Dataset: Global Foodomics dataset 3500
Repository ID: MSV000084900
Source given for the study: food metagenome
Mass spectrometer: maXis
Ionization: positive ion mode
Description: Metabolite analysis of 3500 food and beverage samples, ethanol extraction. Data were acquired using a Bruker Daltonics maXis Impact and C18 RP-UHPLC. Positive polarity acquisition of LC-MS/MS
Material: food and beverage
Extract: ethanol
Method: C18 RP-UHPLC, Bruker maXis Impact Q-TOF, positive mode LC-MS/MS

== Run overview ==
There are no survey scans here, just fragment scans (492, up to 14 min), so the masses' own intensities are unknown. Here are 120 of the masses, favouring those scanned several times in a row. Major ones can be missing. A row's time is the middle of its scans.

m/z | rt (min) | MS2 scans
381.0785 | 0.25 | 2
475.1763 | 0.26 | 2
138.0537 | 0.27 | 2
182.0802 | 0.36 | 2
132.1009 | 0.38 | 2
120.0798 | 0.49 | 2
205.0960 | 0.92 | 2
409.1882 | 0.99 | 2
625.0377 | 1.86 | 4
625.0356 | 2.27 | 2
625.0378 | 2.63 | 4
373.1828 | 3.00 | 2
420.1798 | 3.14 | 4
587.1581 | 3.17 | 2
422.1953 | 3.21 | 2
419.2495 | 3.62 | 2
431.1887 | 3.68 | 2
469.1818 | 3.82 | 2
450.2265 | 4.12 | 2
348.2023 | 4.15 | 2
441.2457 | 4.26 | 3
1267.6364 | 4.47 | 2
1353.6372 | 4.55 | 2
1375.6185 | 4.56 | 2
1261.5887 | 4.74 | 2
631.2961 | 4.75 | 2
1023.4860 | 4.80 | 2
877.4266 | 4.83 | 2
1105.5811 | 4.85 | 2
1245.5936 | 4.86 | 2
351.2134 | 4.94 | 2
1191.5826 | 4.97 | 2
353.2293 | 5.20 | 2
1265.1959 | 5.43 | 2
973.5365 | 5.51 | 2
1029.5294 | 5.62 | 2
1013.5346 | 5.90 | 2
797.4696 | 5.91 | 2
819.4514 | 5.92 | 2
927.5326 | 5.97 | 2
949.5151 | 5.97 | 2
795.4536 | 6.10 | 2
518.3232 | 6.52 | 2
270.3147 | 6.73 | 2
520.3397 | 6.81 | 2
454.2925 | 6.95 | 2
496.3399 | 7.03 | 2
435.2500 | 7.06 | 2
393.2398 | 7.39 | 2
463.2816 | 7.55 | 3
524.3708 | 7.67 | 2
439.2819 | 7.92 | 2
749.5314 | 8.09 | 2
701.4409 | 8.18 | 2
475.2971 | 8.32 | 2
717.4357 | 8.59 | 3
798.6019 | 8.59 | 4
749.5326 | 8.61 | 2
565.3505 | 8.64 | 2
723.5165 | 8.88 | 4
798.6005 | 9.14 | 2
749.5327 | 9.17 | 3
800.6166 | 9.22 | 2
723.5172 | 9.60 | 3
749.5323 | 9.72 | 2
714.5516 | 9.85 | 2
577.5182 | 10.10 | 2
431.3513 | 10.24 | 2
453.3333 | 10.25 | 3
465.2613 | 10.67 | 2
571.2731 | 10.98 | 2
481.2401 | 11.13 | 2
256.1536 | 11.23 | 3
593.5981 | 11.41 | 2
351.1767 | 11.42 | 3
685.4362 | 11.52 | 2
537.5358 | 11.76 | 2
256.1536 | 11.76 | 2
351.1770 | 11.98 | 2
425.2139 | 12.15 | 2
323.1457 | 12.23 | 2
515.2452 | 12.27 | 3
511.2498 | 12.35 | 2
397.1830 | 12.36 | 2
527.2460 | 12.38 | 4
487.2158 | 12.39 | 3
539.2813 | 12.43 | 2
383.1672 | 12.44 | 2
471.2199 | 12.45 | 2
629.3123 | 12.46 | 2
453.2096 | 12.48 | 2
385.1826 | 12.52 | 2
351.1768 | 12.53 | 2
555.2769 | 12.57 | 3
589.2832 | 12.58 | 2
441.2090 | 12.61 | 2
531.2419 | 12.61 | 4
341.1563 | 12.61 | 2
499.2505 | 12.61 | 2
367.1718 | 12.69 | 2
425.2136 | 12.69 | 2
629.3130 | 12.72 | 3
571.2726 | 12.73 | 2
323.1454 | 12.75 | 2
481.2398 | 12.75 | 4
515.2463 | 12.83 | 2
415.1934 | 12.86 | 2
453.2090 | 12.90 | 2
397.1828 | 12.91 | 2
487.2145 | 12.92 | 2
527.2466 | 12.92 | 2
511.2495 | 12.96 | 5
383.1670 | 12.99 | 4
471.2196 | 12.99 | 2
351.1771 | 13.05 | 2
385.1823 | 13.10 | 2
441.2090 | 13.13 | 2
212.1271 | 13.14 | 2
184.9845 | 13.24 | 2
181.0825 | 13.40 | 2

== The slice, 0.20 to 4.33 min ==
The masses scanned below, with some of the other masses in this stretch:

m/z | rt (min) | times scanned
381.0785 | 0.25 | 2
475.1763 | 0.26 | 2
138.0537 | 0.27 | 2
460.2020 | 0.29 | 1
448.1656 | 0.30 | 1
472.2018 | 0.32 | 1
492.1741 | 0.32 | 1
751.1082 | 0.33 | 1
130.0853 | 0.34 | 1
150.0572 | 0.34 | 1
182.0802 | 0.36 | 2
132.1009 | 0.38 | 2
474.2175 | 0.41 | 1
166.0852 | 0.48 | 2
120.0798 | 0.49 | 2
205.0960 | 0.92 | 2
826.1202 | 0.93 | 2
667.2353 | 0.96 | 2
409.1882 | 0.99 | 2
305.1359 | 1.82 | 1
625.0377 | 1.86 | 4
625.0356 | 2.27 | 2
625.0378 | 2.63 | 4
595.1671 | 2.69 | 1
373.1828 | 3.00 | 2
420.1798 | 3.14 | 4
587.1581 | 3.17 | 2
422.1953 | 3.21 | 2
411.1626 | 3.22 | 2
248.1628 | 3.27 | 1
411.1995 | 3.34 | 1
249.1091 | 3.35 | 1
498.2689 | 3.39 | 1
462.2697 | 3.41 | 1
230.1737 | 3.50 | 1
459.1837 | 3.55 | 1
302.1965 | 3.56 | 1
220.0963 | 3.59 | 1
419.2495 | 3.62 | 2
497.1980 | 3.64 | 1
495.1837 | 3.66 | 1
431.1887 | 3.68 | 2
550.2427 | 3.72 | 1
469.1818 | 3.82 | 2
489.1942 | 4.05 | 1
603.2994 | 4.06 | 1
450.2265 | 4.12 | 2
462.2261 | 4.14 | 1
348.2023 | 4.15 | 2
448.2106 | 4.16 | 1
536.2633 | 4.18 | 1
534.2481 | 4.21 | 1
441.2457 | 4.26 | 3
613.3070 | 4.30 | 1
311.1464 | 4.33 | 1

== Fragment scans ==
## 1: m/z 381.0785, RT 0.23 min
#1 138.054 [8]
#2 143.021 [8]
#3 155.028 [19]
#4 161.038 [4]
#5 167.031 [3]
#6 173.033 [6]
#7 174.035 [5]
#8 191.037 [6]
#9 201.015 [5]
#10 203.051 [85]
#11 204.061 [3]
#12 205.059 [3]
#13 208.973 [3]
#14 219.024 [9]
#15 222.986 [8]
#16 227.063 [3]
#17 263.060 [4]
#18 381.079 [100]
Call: Likely formula C15H18O10 ([M+Na]+, ion C15H18NaO10+). This scan alone may not settle the call. (p = 0.72).
Assigned peaks:
381.079: C15H18NaO10+ (precursor)
219.024: C9H8NaO5+
203.051: C6H12NaO6+
201.015: C9H6NaO4+

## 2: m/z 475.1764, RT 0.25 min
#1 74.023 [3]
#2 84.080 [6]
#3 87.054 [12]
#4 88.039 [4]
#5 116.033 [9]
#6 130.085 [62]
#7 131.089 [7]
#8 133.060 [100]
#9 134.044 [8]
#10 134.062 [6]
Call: Fragments with one fitting formula: 87.054 C3H7N2O+, 84.080 C5H10N+. Formula: undetermined. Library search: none.

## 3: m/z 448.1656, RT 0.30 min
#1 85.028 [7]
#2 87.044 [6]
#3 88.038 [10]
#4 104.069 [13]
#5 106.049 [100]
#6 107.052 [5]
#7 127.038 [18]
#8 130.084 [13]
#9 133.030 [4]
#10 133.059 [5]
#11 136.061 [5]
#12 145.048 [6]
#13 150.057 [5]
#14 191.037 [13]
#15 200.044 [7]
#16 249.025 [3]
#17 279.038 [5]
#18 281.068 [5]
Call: Fragments with one fitting formula: 106.049 C3H8NO3+, 104.069 C4H10NO2+, 88.038 C3H6NO2+, 87.044 C4H7O2+. Formula: undetermined. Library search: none.

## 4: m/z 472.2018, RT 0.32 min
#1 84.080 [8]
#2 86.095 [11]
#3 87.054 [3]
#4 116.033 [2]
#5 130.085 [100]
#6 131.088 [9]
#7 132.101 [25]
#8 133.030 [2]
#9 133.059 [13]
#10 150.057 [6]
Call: Ion formula probably C18H34NO13+. (p = 0.87).
Assigned peaks:
132.101: C6H14NO2+
130.085: C6H12NO2+
86.095: C5H12N+
84.080: C5H10N+

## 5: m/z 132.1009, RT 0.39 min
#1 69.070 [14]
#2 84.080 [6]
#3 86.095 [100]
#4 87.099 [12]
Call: Likely formula C6H13NO2 ([M+H]+, ion C6H14NO2+). (p = 0.75).
Chance of each structure for C6H13NO2 [M+H]+:
Isoleucine, CCC(C)C(N)C(=O)O 0.18
Leucine, CC(C)CC(N)C(=O)O 0.08
Norleucine, CCCCC(N)C(=O)O 0.05
other 0.69
Assigned peaks:
86.095: C5H12N+ (CH2O2 lost)
84.080: C5H10N+ (CH4O2 lost)
69.070: C5H9+ (CH5NO2 lost)

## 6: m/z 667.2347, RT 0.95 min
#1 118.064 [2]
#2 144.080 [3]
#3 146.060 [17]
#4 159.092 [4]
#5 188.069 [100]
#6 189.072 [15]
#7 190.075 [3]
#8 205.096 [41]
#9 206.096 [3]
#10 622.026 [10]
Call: Ranked ion formulas (unconfirmed): C30H39N2O15+, score 0.10. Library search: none.

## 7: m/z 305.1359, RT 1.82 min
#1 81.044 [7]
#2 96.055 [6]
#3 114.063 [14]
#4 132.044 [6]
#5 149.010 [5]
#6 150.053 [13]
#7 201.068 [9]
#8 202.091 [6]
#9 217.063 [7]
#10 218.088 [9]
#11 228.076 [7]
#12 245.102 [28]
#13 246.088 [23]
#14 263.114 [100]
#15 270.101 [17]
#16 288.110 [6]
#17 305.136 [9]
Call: Fragments with one fitting formula: 114.063 C4H8N3O+. Ranked ion formulas (unconfirmed): C16H18N4NaO+, score 0.09. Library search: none.

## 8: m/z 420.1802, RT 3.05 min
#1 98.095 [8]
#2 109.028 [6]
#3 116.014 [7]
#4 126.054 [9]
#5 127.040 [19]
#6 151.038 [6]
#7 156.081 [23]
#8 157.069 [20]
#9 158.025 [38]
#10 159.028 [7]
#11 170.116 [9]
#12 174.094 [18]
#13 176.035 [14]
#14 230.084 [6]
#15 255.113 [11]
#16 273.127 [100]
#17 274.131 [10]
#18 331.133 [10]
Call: Fragments with one fitting formula: 98.095 C6H12N+. Ranked ion formulas (unconfirmed): C22H30NO5S+, score 0.14. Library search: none.

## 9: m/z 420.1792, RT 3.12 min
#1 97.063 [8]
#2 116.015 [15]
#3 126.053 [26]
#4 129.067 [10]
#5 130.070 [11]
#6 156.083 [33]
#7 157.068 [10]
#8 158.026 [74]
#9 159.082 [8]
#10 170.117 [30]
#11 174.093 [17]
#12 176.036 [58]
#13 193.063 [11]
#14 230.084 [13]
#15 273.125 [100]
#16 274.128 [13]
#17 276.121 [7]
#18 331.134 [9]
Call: Ranked ion formulas (unconfirmed): C17H30N3O7S+, score 0.09. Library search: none.

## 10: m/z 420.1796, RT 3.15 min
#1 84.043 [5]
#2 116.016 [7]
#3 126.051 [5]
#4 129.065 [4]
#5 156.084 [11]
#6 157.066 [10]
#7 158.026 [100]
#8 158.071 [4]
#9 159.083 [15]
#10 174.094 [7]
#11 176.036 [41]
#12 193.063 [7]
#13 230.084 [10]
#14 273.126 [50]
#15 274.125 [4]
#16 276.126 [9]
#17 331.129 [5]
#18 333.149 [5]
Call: Ranked ion formulas (unconfirmed): C17H30N3O7S+, score 0.11. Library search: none.

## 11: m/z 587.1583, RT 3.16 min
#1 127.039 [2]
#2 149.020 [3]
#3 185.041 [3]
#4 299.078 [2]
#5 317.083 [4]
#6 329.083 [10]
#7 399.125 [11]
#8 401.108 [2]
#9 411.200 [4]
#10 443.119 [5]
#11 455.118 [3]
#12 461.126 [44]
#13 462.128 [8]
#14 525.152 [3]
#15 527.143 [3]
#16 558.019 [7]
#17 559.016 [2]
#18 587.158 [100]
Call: Tentatively Cc1occc(=O)c1OC1OC(COC(=O)CC(C)(O)CC(=O)O)C(O)C(O)C1OC1OCC(O)(CO)C1O or a related isomer (C23H32O16, [M+Na]+). (p = 0.66).
Assigned peaks:
587.158: C23H32NaO16+ (precursor)
525.152: C22H30NaO13+ (CH2O3 lost)
443.119: C19H23O12+
401.108: C17H21O11+
149.020: C6H6NaO3+
127.039: C6H7O3+

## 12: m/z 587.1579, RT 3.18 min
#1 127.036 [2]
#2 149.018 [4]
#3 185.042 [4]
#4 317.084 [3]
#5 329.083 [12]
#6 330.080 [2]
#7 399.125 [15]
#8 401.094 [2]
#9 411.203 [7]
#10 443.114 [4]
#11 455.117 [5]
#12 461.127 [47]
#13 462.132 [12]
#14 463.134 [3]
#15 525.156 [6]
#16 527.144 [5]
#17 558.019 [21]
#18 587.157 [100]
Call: Tentatively Cc1occc(=O)c1OC1OC(COC(=O)CC(C)(O)CC(=O)O)C(O)C(O)C1OC1OCC(O)(CO)C1O or a related isomer (C23H32O16, [M+Na]+). (p = 0.65). Class: Saccharolipids.
Assigned peaks:
587.157: C23H32NaO16+ (precursor)
525.156: C22H30NaO13+ (CH2O3 lost)
401.094: C13H21O14+
149.018: C6H6NaO3+

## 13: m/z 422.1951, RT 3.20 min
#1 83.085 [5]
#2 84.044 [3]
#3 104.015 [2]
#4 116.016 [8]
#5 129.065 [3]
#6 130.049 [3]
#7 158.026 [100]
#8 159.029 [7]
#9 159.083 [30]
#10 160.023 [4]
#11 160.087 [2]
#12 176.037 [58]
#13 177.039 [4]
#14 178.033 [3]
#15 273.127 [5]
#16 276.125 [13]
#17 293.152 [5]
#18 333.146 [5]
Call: Likely formula C17H31N3O7S ([M+H]+, ion C17H32N3O7S+). (p = 0.72).
Assigned peaks:
333.146: C14H25N2O5S+ (C3H7NO2 lost)
293.152: C12H25N2O4S+
276.125: C12H22NO4S+
273.127: C12H21N2O3S+
176.037: C6H10NO3S+
159.083: C8H15OS+
158.026: C6H8NO2S+
116.016: C4H6NOS+
83.085: C6H11+

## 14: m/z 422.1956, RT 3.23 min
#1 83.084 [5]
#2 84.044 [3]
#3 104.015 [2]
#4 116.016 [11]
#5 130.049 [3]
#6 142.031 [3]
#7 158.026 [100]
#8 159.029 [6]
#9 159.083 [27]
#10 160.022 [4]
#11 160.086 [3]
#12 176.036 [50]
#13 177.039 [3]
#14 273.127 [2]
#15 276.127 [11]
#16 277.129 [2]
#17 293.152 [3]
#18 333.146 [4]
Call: Likely formula C17H31N3O7S ([M+H]+, ion C17H32N3O7S+). (p = 0.72).
Assigned peaks:
333.146: C14H25N2O5S+ (C3H7NO2 lost)
176.036: C6H10NO3S+
159.083: C8H15OS+
158.026: C6H8NO2S+
116.016: C4H6NOS+
83.084: C6H11+

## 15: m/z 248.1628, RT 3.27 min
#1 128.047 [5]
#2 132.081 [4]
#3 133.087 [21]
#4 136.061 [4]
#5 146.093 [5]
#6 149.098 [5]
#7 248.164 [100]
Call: Likely formula C15H21NO2 ([M+H]+, ion C15H22NO2+). This scan alone may not settle the call. (p = 0.76).
Assigned peaks:
248.164: C15H22NO2+ (precursor)
132.081: C9H10N+
128.047: C9H6N+

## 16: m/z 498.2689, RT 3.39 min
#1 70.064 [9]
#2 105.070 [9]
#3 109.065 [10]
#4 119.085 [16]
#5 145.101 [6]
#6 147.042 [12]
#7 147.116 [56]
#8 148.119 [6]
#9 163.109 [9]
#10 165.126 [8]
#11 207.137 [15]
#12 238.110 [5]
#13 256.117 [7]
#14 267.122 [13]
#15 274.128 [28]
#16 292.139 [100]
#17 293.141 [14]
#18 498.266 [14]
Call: Fragments with one fitting formula: 70.064 C4H8N+. Ranked ion formulas (unconfirmed): C25H40NO9+, score 0.41. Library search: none.

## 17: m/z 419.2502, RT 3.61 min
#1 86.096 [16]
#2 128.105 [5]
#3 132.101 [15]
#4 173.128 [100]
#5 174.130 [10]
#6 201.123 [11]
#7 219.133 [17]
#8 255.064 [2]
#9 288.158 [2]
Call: Likely formula C18H34N4O7 ([M+H]+, ion C18H35N4O7+). (p = 0.97).
Chance of each structure for C18H34N4O7 [M+H]+:
CC(C)CC(NC(=O)C(CO)NC(=O)C(CC(C)C)NC(=O)C(N)CO)C(=O)O (in silico) 0.04
CCC(C)C(NC(=O)C(N)CO)C(=O)NC(CO)C(=O)NC(CC(C)C)C(=O)O (in silico) 0.03
CCC(C)C(NC(=O)C(CO)NC(=O)C(NC(=O)C(N)CO)C(C)CC)C(=O)O (in silico) 0.03
other 0.90
Assigned peaks:
219.133: C9H19N2O4+
201.123: C9H17N2O3+
173.128: C8H17N2O2+
132.101: C6H14NO2+
128.105: C7H14NO+
86.096: C5H12N+

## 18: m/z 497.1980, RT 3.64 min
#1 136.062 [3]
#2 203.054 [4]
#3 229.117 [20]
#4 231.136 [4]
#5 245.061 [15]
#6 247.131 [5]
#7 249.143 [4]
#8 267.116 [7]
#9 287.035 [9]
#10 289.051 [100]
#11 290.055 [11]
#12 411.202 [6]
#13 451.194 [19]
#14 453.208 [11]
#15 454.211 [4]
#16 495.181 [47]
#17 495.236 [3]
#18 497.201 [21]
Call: Likely formula C22H34O11 ([M+Na]+, ion C22H34NaO11+). (p = 0.95).
Assigned peaks:
497.201: C22H34NaO11+ (precursor)
453.208: C21H34NaO9+ (CO2 lost)
451.194: C21H32NaO9+ (CH2O2 lost)
411.202: C21H31O8+ (CH3NaO3 lost)
249.143: C13H22NaO3+
229.117: C13H18NaO2+

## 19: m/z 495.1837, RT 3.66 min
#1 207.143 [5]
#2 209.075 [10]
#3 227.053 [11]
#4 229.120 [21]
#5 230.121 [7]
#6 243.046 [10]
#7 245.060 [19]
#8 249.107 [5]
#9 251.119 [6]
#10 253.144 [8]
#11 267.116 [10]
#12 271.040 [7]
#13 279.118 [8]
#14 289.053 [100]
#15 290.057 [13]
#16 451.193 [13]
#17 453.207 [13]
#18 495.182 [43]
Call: Likely formula C22H32O11 ([M+Na]+, ion C22H32NaO11+). (p = 0.93).
Assigned peaks:
495.182: C22H32NaO11+ (precursor)
451.193: C21H32NaO9+ (CO2 lost)
253.144: C14H21O4+
249.107: C12H18NaO4+
209.075: C9H14NaO4+

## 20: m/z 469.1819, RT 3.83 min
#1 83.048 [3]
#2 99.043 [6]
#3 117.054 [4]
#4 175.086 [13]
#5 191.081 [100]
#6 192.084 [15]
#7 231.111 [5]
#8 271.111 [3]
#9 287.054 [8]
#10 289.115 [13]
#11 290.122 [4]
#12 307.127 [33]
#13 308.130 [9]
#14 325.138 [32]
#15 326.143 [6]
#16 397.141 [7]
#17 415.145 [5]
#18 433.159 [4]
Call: Ion formula probably C21H29N2O10+. (p = 0.85).
Assigned peaks:
415.145: C21H23N2O7+ (3 H2O lost)
397.141: C21H21N2O6+
307.127: C15H19N2O5+
289.115: C15H17N2O4+
231.111: C13H15N2O2+
191.081: C10H11N2O2+
175.086: C10H11N2O+
99.043: C5H7O2+

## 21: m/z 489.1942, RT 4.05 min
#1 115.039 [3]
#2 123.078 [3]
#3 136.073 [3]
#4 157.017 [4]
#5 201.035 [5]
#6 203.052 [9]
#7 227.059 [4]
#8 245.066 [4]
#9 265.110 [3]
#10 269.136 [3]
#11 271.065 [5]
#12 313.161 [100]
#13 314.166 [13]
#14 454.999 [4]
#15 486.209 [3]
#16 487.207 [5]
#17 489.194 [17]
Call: Ion formula probably C20H34NaO12+. This scan alone may not settle the call. (p = 0.70).
Assigned peaks:
489.194: C20H34NaO12+ (precursor)
271.065: C8H15O10+
201.035: C6H10NaO6+

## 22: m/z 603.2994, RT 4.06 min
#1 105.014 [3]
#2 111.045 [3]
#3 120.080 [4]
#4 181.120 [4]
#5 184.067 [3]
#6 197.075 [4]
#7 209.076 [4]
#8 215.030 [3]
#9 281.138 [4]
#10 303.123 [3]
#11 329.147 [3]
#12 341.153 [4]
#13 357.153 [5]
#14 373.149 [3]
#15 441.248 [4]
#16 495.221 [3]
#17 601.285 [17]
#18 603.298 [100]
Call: Losses from the precursor: C6H10O5 to 441.248. Fragments with one fitting formula: 111.045 C6H7O2+. Formula: undetermined. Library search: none.

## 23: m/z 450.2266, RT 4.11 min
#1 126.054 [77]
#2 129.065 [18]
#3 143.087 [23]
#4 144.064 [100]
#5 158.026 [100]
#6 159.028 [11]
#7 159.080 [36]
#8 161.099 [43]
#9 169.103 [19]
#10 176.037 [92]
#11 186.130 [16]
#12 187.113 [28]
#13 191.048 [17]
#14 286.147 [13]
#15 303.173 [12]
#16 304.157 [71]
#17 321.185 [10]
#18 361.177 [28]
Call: Likely formula C19H35N3O7S ([M+H]+, ion C19H36N3O7S+). (p = 0.76).
Assigned peaks:
361.177: C16H29N2O5S+ (C3H7NO2 lost)
304.157: C14H26NO4S+
303.173: C14H27N2O3S+
187.113: C10H19OS+
186.130: C10H20NS+
176.037: C6H10NO3S+
169.103: C10H17S+
161.099: C8H17OS+
159.080: C11H11O+
158.026: C6H8NO2S+
144.064: C6H10NO3+
143.087: C8H15S+
129.065: C5H9N2O2+
126.054: C6H8NO2+

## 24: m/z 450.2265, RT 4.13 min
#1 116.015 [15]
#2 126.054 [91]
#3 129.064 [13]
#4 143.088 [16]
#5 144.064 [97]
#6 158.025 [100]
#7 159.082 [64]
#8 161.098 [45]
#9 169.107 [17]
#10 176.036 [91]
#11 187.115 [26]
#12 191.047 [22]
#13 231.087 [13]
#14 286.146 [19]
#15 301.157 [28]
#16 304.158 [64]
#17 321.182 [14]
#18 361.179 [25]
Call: Likely formula C19H35N3O7S ([M+H]+, ion C19H36N3O7S+). (p = 0.75).
Assigned peaks:
321.182: C14H29N2O4S+
304.158: C14H26NO4S+
301.157: C14H25N2O3S+
286.146: C14H24NO3S+
187.115: C10H19OS+
176.036: C6H10NO3S+
161.098: C8H17OS+
159.082: C8H15OS+
158.025: C6H8NO2S+
144.064: C6H10NO3+
143.088: C8H15S+
129.064: C5H9N2O2+
126.054: C6H8NO2+
116.015: C4H6NOS+

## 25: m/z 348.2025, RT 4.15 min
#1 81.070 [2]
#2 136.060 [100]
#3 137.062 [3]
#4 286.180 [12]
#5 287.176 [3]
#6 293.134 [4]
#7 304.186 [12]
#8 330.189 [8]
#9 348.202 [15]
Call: Likely formula C17H25N5O3 ([M+H]+, ion C17H26N5O3+). (p = 0.76).
Chance of each structure for C17H25N5O3 [M+H]+:
O=C(O)CCCCCCCCCCC(=O)Nc1ncnc2nc[nH]c12 (in silico) 0.16
other 0.84
Assigned peaks:
348.202: C17H26N5O3+ (precursor)
330.189: C17H24N5O2+ (H2O lost)
136.060: C5H6N5+

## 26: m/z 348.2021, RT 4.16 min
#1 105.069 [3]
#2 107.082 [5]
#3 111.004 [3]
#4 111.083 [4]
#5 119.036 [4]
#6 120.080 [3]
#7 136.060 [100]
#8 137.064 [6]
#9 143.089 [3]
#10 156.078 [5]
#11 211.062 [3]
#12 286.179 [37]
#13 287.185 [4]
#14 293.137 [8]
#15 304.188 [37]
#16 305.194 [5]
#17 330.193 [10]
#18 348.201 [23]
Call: Formula: undetermined. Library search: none.

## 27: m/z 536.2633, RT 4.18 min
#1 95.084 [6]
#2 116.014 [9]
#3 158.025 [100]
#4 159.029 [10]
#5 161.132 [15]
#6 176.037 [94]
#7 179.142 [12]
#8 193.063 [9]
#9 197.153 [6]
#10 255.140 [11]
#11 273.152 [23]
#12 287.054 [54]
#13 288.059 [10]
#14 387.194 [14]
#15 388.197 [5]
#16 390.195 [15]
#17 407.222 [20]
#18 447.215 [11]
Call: Losses from the precursor: C5H7NO3 to 407.222. Ranked ion formulas (unconfirmed): C26H43NNaO7S+, score 0.12. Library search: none.

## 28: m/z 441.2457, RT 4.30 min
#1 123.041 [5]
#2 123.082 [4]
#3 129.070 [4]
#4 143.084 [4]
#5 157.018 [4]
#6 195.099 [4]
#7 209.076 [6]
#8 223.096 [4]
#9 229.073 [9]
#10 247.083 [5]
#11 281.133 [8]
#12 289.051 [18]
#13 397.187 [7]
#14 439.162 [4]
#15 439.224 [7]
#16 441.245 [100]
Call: The ion is C21H38NaO8+. This scan alone may not settle the call.

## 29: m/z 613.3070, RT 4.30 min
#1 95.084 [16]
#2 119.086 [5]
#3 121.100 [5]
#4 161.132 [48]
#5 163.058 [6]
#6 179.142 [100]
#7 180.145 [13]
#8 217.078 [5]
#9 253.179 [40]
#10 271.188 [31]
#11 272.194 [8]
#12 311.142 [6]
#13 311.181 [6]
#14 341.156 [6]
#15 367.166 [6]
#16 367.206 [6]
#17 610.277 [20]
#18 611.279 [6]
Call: Formula: undetermined. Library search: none.

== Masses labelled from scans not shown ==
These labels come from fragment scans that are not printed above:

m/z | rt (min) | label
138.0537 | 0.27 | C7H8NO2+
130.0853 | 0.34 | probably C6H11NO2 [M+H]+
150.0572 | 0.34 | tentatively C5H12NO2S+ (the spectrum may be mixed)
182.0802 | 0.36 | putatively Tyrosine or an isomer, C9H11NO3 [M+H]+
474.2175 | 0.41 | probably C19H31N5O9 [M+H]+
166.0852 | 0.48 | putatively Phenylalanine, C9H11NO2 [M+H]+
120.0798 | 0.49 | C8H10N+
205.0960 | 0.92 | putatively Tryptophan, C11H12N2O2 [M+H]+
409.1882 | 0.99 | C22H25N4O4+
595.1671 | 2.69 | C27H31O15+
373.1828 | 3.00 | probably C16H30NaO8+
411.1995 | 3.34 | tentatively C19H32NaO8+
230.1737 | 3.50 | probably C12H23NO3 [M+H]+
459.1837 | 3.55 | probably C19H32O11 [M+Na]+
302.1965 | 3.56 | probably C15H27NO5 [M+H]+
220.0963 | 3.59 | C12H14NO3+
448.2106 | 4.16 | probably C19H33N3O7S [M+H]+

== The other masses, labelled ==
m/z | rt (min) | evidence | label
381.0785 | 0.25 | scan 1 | probably C15H18O10 [M+Na]+
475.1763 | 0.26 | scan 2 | unassigned
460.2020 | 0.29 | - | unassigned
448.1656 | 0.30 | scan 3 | unassigned
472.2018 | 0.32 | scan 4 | tentatively C18H34NO13+
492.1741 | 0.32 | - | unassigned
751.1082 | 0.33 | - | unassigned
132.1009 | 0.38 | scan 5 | probably C6H13NO2 [M+H]+
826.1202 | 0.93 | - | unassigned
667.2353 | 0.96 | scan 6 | unassigned
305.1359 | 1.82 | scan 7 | unassigned
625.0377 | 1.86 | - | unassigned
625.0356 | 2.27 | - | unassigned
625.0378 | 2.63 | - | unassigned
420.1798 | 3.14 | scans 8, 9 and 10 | unassigned
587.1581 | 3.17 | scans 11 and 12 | tentatively Cc1occc(=O)c1OC1OC(COC(=O)CC(C)(O)CC(=O)O)C(O)C(O)C1OC1OCC(O)(CO)C1O or an isomer, C23H32O16 [M+Na]+
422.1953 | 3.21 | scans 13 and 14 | probably C17H31N3O7S [M+H]+
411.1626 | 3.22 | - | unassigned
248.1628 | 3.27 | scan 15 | probably C15H21NO2 [M+H]+
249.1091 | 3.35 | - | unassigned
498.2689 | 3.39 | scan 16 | unassigned
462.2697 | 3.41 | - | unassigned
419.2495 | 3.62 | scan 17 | probably C18H34N4O7 [M+H]+
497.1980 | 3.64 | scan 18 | probably C22H34O11 [M+Na]+
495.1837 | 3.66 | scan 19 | probably C22H32O11 [M+Na]+
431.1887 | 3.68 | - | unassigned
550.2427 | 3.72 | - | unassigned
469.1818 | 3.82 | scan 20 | tentatively C21H29N2O10+
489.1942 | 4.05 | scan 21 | tentatively C20H34NaO12+
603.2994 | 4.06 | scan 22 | unassigned
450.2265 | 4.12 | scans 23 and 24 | probably C19H35N3O7S [M+H]+
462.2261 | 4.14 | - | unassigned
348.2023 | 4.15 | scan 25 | probably C17H25N5O3 [M+H]+
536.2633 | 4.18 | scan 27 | unassigned
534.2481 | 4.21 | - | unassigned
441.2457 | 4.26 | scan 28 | probably C21H38NaO8+
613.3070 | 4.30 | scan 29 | unassigned
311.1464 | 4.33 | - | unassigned